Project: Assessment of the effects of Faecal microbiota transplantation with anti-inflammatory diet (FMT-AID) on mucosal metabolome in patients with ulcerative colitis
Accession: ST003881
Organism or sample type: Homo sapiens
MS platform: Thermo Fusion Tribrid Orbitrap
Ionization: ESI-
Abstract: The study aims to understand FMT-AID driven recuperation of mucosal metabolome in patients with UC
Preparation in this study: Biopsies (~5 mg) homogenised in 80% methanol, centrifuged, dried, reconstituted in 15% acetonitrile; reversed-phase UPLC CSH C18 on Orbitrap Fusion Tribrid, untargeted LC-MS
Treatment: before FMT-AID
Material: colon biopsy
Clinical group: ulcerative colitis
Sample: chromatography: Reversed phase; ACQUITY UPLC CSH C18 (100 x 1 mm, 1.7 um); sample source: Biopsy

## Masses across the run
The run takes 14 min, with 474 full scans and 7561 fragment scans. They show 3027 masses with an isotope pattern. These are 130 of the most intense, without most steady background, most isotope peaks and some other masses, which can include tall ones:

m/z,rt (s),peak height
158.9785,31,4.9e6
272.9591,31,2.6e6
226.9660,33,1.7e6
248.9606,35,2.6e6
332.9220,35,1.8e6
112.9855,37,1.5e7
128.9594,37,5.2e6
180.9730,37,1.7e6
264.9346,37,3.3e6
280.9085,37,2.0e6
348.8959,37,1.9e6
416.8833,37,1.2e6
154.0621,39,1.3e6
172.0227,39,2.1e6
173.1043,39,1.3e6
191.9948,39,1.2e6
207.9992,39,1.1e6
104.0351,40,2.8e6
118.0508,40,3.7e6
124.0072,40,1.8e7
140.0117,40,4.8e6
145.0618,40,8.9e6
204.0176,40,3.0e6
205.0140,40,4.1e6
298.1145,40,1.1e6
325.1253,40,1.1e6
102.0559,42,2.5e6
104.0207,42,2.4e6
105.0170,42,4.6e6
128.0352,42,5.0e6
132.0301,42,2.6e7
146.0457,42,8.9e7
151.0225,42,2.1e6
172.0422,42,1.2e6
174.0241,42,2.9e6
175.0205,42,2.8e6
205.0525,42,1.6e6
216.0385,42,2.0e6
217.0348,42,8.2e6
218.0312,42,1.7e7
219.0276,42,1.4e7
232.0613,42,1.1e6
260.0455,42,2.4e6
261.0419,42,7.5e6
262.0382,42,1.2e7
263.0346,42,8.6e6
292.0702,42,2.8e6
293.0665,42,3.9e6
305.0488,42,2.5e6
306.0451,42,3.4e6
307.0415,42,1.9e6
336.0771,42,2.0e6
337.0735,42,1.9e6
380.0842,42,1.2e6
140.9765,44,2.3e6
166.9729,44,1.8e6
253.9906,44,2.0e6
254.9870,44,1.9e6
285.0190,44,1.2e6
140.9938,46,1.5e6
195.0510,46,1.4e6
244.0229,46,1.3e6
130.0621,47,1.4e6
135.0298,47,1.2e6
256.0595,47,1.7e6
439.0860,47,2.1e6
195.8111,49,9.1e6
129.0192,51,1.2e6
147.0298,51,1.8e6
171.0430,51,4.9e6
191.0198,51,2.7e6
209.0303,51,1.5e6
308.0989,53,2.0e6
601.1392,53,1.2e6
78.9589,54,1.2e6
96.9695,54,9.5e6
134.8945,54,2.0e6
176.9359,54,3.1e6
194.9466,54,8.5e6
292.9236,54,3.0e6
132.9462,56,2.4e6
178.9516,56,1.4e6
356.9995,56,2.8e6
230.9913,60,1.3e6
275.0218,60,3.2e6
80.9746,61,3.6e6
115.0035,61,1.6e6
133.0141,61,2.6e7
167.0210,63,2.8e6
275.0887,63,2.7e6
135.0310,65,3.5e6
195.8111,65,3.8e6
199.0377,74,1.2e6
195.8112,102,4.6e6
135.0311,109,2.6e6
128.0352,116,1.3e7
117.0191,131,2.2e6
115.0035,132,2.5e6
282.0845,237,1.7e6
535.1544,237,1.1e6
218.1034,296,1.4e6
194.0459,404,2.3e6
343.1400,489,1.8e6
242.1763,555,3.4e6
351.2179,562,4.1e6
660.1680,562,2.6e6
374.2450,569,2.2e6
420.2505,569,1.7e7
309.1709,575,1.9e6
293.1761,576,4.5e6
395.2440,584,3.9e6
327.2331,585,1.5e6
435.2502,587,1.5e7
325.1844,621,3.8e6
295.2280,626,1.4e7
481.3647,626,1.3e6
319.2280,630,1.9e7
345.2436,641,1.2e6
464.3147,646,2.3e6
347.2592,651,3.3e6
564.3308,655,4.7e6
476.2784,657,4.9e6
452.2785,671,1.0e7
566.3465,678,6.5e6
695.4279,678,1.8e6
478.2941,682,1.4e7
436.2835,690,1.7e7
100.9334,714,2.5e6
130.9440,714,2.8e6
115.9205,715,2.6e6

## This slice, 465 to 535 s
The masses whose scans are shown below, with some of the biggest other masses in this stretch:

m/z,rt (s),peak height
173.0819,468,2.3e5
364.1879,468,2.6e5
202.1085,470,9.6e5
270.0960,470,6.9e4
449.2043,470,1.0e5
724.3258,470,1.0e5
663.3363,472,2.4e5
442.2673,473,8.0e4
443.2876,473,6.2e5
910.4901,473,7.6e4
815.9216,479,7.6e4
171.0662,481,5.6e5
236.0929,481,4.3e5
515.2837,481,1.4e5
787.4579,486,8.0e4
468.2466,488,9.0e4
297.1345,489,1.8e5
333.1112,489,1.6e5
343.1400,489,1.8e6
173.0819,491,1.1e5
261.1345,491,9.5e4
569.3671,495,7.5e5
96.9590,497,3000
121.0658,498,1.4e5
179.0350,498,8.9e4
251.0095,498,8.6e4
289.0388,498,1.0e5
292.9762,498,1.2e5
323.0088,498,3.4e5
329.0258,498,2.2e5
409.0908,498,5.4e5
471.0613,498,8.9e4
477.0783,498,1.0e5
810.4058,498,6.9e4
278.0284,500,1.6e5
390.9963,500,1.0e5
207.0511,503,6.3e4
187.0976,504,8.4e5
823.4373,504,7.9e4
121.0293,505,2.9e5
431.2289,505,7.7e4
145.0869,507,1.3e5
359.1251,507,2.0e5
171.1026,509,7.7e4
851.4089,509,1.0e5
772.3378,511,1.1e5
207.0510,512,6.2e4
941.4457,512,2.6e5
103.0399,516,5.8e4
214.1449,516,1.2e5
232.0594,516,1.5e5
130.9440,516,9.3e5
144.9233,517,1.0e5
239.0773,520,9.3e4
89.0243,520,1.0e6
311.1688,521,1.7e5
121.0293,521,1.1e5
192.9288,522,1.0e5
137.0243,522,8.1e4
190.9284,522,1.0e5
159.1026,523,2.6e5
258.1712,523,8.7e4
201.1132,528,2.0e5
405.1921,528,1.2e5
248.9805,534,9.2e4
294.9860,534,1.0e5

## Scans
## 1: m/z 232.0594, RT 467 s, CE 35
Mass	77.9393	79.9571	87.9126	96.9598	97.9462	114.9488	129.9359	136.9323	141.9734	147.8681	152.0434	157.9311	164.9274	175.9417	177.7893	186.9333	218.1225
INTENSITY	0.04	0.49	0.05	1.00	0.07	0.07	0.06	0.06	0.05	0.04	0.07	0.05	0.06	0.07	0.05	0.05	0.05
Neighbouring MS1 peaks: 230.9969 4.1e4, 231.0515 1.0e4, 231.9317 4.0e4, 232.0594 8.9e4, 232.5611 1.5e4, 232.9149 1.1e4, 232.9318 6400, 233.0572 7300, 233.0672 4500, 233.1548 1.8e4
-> Reads as inorganic or metal-containing ion. (p = 0.80)

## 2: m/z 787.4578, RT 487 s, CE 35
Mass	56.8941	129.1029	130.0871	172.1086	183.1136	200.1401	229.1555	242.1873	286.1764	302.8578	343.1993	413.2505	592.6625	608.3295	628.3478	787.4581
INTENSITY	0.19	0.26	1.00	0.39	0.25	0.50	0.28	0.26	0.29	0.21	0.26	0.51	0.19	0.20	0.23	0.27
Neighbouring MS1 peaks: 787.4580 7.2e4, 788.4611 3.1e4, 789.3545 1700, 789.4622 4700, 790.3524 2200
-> Unassigned.

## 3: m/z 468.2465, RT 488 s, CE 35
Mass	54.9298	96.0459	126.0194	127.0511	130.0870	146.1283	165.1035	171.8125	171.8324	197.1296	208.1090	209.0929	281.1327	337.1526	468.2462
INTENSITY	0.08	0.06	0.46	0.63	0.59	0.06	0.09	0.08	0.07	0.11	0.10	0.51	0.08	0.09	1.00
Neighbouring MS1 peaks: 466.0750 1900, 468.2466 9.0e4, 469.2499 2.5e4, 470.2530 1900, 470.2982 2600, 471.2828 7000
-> Ion C21H34N5O7-, likely [M-H]- of C21H35N5O7; structure open. (p = 0.96). Likely class: Polypeptides.
Peak formulas, by exact mass:
  m/z 468.2462 precursor
  m/z 337.1526 C17H23NO6-•
  m/z 209.0929 C10H13N2O3-
  m/z 208.1090 C10H14N3O2-
  m/z 197.1296 C10H17N2O2-
  m/z 165.1035 C9H13N2O-
  m/z 130.0870 C6H12NO2-
  m/z 127.0511 C5H7N2O2-
  m/z 126.0194 C5H4NO3-
  m/z 96.0459 C5H6NO-

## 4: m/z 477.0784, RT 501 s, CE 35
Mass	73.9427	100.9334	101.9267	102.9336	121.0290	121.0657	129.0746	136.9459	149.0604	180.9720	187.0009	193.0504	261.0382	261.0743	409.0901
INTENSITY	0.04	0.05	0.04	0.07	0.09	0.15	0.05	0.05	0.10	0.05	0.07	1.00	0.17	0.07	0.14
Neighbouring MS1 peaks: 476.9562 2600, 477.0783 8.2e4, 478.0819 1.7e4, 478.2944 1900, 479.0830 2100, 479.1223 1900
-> No annotation.

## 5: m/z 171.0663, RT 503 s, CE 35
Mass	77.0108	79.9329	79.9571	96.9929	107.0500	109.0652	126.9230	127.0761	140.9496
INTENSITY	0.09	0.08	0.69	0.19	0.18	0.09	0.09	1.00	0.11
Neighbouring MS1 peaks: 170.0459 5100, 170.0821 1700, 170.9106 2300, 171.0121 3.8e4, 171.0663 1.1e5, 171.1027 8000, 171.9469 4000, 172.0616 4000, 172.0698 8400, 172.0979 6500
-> Ion C8H11O4-, likely [M-H]- of C8H12O4; structure open. (p = 0.96).
Peak formulas, by exact mass:
  m/z 127.0761 C7H11O2-
  m/z 109.0652 C7H9O-
  m/z 107.0500 C7H7O-
  m/z 96.9929 C4HO3-
Structure candidates for C8H12O4 [M-H]-, most likely first:
  1,4-Cyclohexanedicarboxylic acid, O=C(O)C1CCC(C(=O)O)CC1 (0.22)
  1,2-Cyclohexanedicarboxylic acid, O=C(O)C1CCCCC1C(=O)O (0.07)
  1,3-Cyclohexanedicarboxylic acid, O=C(O)C1CCCC(C(=O)O)C1 (0.06)
  cyclohexane-1,1-dicarboxylic acid, O=C(O)C1(C(=O)O)CCCCC1 (0.03)
  other (0.62)

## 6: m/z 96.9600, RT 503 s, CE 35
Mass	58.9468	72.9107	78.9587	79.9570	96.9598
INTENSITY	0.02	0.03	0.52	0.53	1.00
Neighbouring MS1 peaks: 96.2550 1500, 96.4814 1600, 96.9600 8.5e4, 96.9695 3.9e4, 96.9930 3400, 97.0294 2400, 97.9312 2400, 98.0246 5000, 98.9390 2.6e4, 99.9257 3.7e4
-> Composition HO4S-; not identified further. Possibly formed in the source. (p = 0.95)

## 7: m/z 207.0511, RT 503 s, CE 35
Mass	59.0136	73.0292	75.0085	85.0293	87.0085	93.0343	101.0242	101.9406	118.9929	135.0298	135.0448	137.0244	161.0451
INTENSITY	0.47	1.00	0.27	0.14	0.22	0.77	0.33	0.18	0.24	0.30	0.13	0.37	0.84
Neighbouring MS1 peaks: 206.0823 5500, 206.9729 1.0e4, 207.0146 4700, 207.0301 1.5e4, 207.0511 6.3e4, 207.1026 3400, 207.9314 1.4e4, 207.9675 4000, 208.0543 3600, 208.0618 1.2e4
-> Composition C7H11O7-; not identified further. (p = 1.00).
Peak formulas, by exact mass:
  m/z 161.0451 C6H9O5-
  m/z 135.0298 C4H7O5-
  m/z 101.0242 C4H5O3-
  m/z 93.0343 C6H5O-
  m/z 87.0085 C3H3O3-
  m/z 85.0293 C4H5O2-
  m/z 75.0085 C2H3O3-
  m/z 73.0292 C3H5O2-
  m/z 59.0136 C2H3O2-

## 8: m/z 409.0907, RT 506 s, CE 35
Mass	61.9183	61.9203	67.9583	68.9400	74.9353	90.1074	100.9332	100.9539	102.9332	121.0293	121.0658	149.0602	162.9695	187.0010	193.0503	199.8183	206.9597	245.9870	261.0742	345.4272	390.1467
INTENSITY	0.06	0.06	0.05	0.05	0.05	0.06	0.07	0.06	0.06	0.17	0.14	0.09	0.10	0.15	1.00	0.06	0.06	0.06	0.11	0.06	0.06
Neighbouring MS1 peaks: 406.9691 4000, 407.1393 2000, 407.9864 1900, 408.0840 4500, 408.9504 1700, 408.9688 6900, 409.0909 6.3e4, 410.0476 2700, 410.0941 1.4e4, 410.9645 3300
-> Ion C20H18NaO8-, likely [M+Na-2H]- of C20H20O8; structure open. This ion alone may not settle the call. (p = 0.91).
Peak formulas, by exact mass:
  m/z 261.0742 C12H14NaO5-
  m/z 193.0503 C10H9O4-
  m/z 149.0602 C9H9O2-
  m/z 121.0658 C8H9O-
  m/z 121.0293 C7H5O2-

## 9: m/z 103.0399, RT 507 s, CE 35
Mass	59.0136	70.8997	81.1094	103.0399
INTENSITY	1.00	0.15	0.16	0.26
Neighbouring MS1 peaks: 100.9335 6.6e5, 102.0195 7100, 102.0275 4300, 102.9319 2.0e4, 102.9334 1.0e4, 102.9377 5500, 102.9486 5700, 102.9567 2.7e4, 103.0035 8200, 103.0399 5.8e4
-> Composition C4H7O3-; not identified further. (p = 0.92).
Peak formulas, by exact mass:
  m/z 103.0399 precursor
  m/z 59.0136 C2H3O2-

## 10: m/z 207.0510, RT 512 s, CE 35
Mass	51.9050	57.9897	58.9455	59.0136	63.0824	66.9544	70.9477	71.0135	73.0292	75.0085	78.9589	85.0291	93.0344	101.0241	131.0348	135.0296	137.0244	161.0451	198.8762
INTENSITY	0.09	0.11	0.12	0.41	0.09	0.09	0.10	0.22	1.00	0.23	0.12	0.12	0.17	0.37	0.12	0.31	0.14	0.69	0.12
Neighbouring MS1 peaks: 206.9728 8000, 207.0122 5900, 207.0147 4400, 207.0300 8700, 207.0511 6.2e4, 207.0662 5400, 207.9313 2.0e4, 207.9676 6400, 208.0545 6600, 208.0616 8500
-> Composition C7H11O7-; not identified further. (p = 1.00).
Peak formulas, by exact mass:
  m/z 161.0451 C6H9O5-
  m/z 135.0296 C4H7O5-
  m/z 131.0348 C5H7O4-
  m/z 101.0241 C4H5O3-
  m/z 93.0344 C6H5O-
  m/z 85.0291 C4H5O2-
  m/z 75.0085 C2H3O3-
  m/z 73.0292 C3H5O2-
  m/z 71.0135 C3H3O2-
  m/z 59.0136 C2H3O2-

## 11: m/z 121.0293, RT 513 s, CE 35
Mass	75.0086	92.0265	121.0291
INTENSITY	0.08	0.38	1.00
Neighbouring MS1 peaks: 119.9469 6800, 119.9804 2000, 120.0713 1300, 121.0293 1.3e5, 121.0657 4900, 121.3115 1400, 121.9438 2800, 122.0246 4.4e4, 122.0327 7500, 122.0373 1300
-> Composition C7H5O2-; not identified further. (p = 0.98). Likely class: Organooxygen compounds.
Peak formulas, by exact mass:
  m/z 121.0291 precursor
  m/z 92.0265 C6H4O-•

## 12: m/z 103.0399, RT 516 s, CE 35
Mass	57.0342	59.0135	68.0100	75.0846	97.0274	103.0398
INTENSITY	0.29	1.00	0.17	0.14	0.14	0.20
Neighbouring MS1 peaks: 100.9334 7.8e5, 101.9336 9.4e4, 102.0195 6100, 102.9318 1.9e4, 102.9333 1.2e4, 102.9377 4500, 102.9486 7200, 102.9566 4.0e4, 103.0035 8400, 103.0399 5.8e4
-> Composition C4H7O3-; not identified further. (p = 0.92).
Peak formulas, by exact mass:
  m/z 103.0398 precursor
  m/z 59.0135 C2H3O2-
  m/z 57.0342 C3H5O-

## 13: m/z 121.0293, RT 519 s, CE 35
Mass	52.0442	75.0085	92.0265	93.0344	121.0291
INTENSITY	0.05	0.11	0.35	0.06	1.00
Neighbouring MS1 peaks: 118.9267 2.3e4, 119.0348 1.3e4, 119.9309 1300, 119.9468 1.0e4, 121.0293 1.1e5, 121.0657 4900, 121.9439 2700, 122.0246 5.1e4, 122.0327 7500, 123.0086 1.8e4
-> Composition C7H5O2-; not identified further. (p = 1.00). Likely class: Organooxygen compounds.
Peak formulas, by exact mass:
  m/z 121.0291 precursor
  m/z 93.0344 C6H5O-
  m/z 92.0265 C6H4O-•

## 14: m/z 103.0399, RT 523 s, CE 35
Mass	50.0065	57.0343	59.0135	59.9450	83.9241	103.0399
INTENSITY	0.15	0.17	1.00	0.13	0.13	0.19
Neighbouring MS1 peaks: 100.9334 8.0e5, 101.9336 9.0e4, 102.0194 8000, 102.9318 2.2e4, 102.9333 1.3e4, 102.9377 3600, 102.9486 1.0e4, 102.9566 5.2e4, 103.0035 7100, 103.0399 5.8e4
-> Composition C4H7O3-; not identified further. (p = 0.92).
Peak formulas, by exact mass:
  m/z 103.0399 precursor
  m/z 59.0135 C2H3O2-
  m/z 57.0343 C3H5O-

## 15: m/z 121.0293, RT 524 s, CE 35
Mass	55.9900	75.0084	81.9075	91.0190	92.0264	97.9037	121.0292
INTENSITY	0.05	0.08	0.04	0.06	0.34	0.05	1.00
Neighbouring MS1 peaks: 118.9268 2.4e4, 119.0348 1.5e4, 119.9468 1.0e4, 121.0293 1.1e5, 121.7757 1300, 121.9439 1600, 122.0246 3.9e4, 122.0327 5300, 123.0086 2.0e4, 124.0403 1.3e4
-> Composition C7H5O2-; not identified further. (p = 0.99). Likely class: Organooxygen compounds.
Peak formulas, by exact mass:
  m/z 121.0292 precursor
  m/z 92.0264 C6H4O-•

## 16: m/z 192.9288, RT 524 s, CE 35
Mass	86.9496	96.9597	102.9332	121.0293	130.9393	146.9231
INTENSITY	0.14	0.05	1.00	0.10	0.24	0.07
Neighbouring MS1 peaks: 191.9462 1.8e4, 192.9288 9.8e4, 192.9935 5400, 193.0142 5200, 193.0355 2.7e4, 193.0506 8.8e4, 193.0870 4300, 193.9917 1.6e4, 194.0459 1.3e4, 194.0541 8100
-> Reads as inorganic or metal-containing ion. (p = 0.80) The spectrum may be mixed.

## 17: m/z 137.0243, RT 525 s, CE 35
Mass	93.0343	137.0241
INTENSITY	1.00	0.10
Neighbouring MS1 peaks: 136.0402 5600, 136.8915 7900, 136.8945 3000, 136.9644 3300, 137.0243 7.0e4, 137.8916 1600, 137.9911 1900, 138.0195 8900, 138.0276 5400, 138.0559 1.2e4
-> Ion C7H5O3-, likely [M-H]- of C7H6O3; structure open. This scan alone may not settle the call. (p = 0.91).
Peak formulas, by exact mass:
  m/z 137.0241 precursor
  m/z 93.0343 C6H5O-
Structure candidates for C7H6O3 [M-H]-, most likely first:
  Salicylic acid, O=C(O)c1ccccc1O (0.32)
  4-Hydroxybenzoic acid, O=C(O)c1ccc(O)cc1 (0.08)
  3-(furan-3-yl)prop-2-enoic acid, O=C(O)C=Cc1ccoc1 (0.03)
  other (0.57)

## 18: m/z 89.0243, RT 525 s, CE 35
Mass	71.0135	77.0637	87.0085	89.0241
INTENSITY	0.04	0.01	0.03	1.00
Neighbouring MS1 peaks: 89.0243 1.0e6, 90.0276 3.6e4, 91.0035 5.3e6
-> Ion C3H5O3-, likely [M-H]- of C3H6O3; structure open. (p = 0.85).
Peak formulas, by exact mass:
  m/z 89.0241 precursor
  m/z 71.0135 C3H3O2-
Structure candidates for C3H6O3 [M-H]-, most likely first:
  1,1-dihydroxypropan-2-one, CC(=O)C(O)O (0.13)
  Dihydroxyacetone, O=C(CO)CO (0.07)
  other (0.80)

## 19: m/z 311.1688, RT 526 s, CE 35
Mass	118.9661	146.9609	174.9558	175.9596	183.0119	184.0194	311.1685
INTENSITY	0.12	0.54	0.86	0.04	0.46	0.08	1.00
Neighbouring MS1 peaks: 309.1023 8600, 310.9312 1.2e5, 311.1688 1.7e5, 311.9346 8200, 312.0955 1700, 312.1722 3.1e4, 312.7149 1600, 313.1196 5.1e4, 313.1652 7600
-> Composition C17H27O3S-; not identified further. This scan alone may not settle the call. Some main peaks are unassigned, so the spectrum may be mixed.

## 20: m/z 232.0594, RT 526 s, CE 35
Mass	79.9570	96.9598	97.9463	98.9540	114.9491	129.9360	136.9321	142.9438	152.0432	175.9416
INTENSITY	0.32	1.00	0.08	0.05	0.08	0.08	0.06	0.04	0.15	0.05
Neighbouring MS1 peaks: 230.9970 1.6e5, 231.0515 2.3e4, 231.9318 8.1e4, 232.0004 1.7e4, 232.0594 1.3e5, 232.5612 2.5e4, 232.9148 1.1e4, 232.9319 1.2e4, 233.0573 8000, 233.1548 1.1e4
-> Reads as inorganic or metal-containing ion. (p = 0.80) The spectrum may be mixed.

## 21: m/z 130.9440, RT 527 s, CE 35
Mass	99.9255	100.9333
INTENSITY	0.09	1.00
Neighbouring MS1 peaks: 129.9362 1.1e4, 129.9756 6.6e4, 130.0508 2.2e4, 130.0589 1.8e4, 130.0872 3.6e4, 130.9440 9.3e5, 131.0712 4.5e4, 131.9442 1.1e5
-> Reads as inorganic or metal-containing ion. (p = 0.80)

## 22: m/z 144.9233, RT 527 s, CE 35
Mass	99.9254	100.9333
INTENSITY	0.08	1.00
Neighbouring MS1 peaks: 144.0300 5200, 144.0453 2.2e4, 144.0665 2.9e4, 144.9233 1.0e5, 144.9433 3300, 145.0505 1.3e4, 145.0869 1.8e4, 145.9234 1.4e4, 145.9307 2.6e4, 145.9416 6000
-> Reads as inorganic or metal-containing ion. (p = 0.80)

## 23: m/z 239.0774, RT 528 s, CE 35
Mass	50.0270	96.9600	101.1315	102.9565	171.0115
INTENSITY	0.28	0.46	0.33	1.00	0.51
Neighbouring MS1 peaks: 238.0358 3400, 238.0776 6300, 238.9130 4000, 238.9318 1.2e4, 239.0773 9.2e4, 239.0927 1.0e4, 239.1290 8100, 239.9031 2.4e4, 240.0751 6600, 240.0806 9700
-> Ion formula probably C8H15O8-. This scan alone may not settle the call. Some main peaks are unassigned, so the spectrum may be mixed.

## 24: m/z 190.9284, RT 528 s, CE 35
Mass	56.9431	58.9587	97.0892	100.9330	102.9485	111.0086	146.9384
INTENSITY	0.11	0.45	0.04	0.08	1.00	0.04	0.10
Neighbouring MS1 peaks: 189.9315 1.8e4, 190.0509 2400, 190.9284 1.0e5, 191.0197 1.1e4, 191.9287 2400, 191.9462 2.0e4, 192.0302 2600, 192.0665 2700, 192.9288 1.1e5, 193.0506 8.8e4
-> Reads as inorganic or metal-containing ion. (p = 0.80)

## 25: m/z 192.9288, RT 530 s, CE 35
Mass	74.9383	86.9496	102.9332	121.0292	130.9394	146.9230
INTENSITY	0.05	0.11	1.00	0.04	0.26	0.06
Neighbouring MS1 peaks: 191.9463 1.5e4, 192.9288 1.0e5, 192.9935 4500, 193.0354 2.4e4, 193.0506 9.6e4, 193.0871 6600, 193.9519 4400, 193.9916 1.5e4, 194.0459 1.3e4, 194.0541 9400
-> Reads as inorganic or metal-containing ion. (p = 0.80) The spectrum may be mixed.

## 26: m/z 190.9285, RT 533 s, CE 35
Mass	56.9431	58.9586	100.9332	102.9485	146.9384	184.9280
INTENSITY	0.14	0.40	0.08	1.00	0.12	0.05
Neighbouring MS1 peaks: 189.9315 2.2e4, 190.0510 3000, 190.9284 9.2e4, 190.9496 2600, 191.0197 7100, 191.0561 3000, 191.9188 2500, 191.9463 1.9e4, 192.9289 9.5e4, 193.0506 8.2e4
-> Reads as inorganic or metal-containing ion. (p = 0.80)

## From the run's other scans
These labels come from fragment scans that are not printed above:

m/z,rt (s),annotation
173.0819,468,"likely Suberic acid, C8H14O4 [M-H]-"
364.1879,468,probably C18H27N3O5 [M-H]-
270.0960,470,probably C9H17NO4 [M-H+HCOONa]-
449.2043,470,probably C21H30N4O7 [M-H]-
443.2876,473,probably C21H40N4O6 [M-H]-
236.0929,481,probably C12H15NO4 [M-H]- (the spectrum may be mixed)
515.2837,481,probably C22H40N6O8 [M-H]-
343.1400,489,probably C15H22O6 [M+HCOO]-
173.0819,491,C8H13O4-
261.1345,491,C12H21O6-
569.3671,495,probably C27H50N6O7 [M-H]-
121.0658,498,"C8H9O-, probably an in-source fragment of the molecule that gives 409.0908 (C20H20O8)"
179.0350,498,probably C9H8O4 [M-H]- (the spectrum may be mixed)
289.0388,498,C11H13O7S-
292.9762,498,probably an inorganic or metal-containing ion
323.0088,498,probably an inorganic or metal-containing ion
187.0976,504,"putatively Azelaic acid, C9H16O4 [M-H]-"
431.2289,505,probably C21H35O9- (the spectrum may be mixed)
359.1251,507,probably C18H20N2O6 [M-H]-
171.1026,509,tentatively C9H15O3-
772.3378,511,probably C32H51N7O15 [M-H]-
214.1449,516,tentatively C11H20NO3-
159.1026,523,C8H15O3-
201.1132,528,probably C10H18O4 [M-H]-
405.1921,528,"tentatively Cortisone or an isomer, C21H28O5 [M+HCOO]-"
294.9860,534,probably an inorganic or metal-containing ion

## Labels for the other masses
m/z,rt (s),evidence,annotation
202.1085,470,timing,probably [M-H]- of the molecule that gives 270.0960 (C9H17NO4)
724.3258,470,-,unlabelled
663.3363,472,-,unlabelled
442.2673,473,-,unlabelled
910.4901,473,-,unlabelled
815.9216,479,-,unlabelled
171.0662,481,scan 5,probably C8H12O4 [M-H]-
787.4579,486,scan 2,unlabelled
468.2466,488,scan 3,probably C21H35N5O7 [M-H]-
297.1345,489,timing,probably [M-H]- of the molecule that gives 343.1400 (C15H22O6)
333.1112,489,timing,probably [M+Cl]- of the molecule that gives 343.1400 (C15H22O6)
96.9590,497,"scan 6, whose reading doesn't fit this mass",unlabelled
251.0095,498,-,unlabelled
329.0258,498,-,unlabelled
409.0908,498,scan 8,probably C20H20O8 [M+Na-2H]-
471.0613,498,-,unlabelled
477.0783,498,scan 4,unlabelled
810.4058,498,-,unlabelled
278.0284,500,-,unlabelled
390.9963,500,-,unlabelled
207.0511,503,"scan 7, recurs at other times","C7H11O7- (perhaps background, or a peak's tail)"
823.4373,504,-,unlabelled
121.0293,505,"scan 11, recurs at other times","C7H5O2- (perhaps background, or a peak's tail)"
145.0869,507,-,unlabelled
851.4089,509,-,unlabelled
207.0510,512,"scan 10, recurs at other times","C7H11O7- (perhaps background, or a peak's tail)"
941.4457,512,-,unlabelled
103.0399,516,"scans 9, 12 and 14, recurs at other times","C4H7O3- (perhaps background, or a peak's tail)"
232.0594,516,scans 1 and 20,probably an inorganic or metal-containing ion
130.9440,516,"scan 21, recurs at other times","probably an inorganic or metal-containing ion (perhaps background, or a peak's tail)"
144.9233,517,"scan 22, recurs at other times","probably an inorganic or metal-containing ion (perhaps background, or a peak's tail)"
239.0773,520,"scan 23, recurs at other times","tentatively C8H15O8- (the spectrum may be mixed) (perhaps background, or a peak's tail)"
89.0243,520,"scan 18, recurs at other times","probably C3H6O3 [M-H]- (perhaps background, or a peak's tail)"
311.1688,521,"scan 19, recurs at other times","probably C17H27O3S- (the spectrum may be mixed) (perhaps background, or a peak's tail)"
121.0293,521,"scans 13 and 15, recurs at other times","C7H5O2- (perhaps background, or a peak's tail)"
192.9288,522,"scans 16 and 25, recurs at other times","probably an inorganic or metal-containing ion (perhaps background, or a peak's tail)"
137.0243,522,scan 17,probably C7H6O3 [M-H]-
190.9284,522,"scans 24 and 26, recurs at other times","probably an inorganic or metal-containing ion (perhaps background, or a peak's tail)"
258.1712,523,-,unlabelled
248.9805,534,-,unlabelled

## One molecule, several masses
- At 470 s, 2 masses probably come from one molecule, C9H17NO4: 270.0960 [M-H+HCOONa]- and 202.1085 [M-H]-.
- At 489 s, 3 masses probably come from one molecule, C15H22O6: 343.1400 [M+HCOO]-, 297.1345 [M-H]- and 333.1112 [M+Cl]-.
- At 498 s, 2 masses probably come from one molecule, C20H20O8: 409.0908 [M+Na-2H]- and 121.0658 fragment.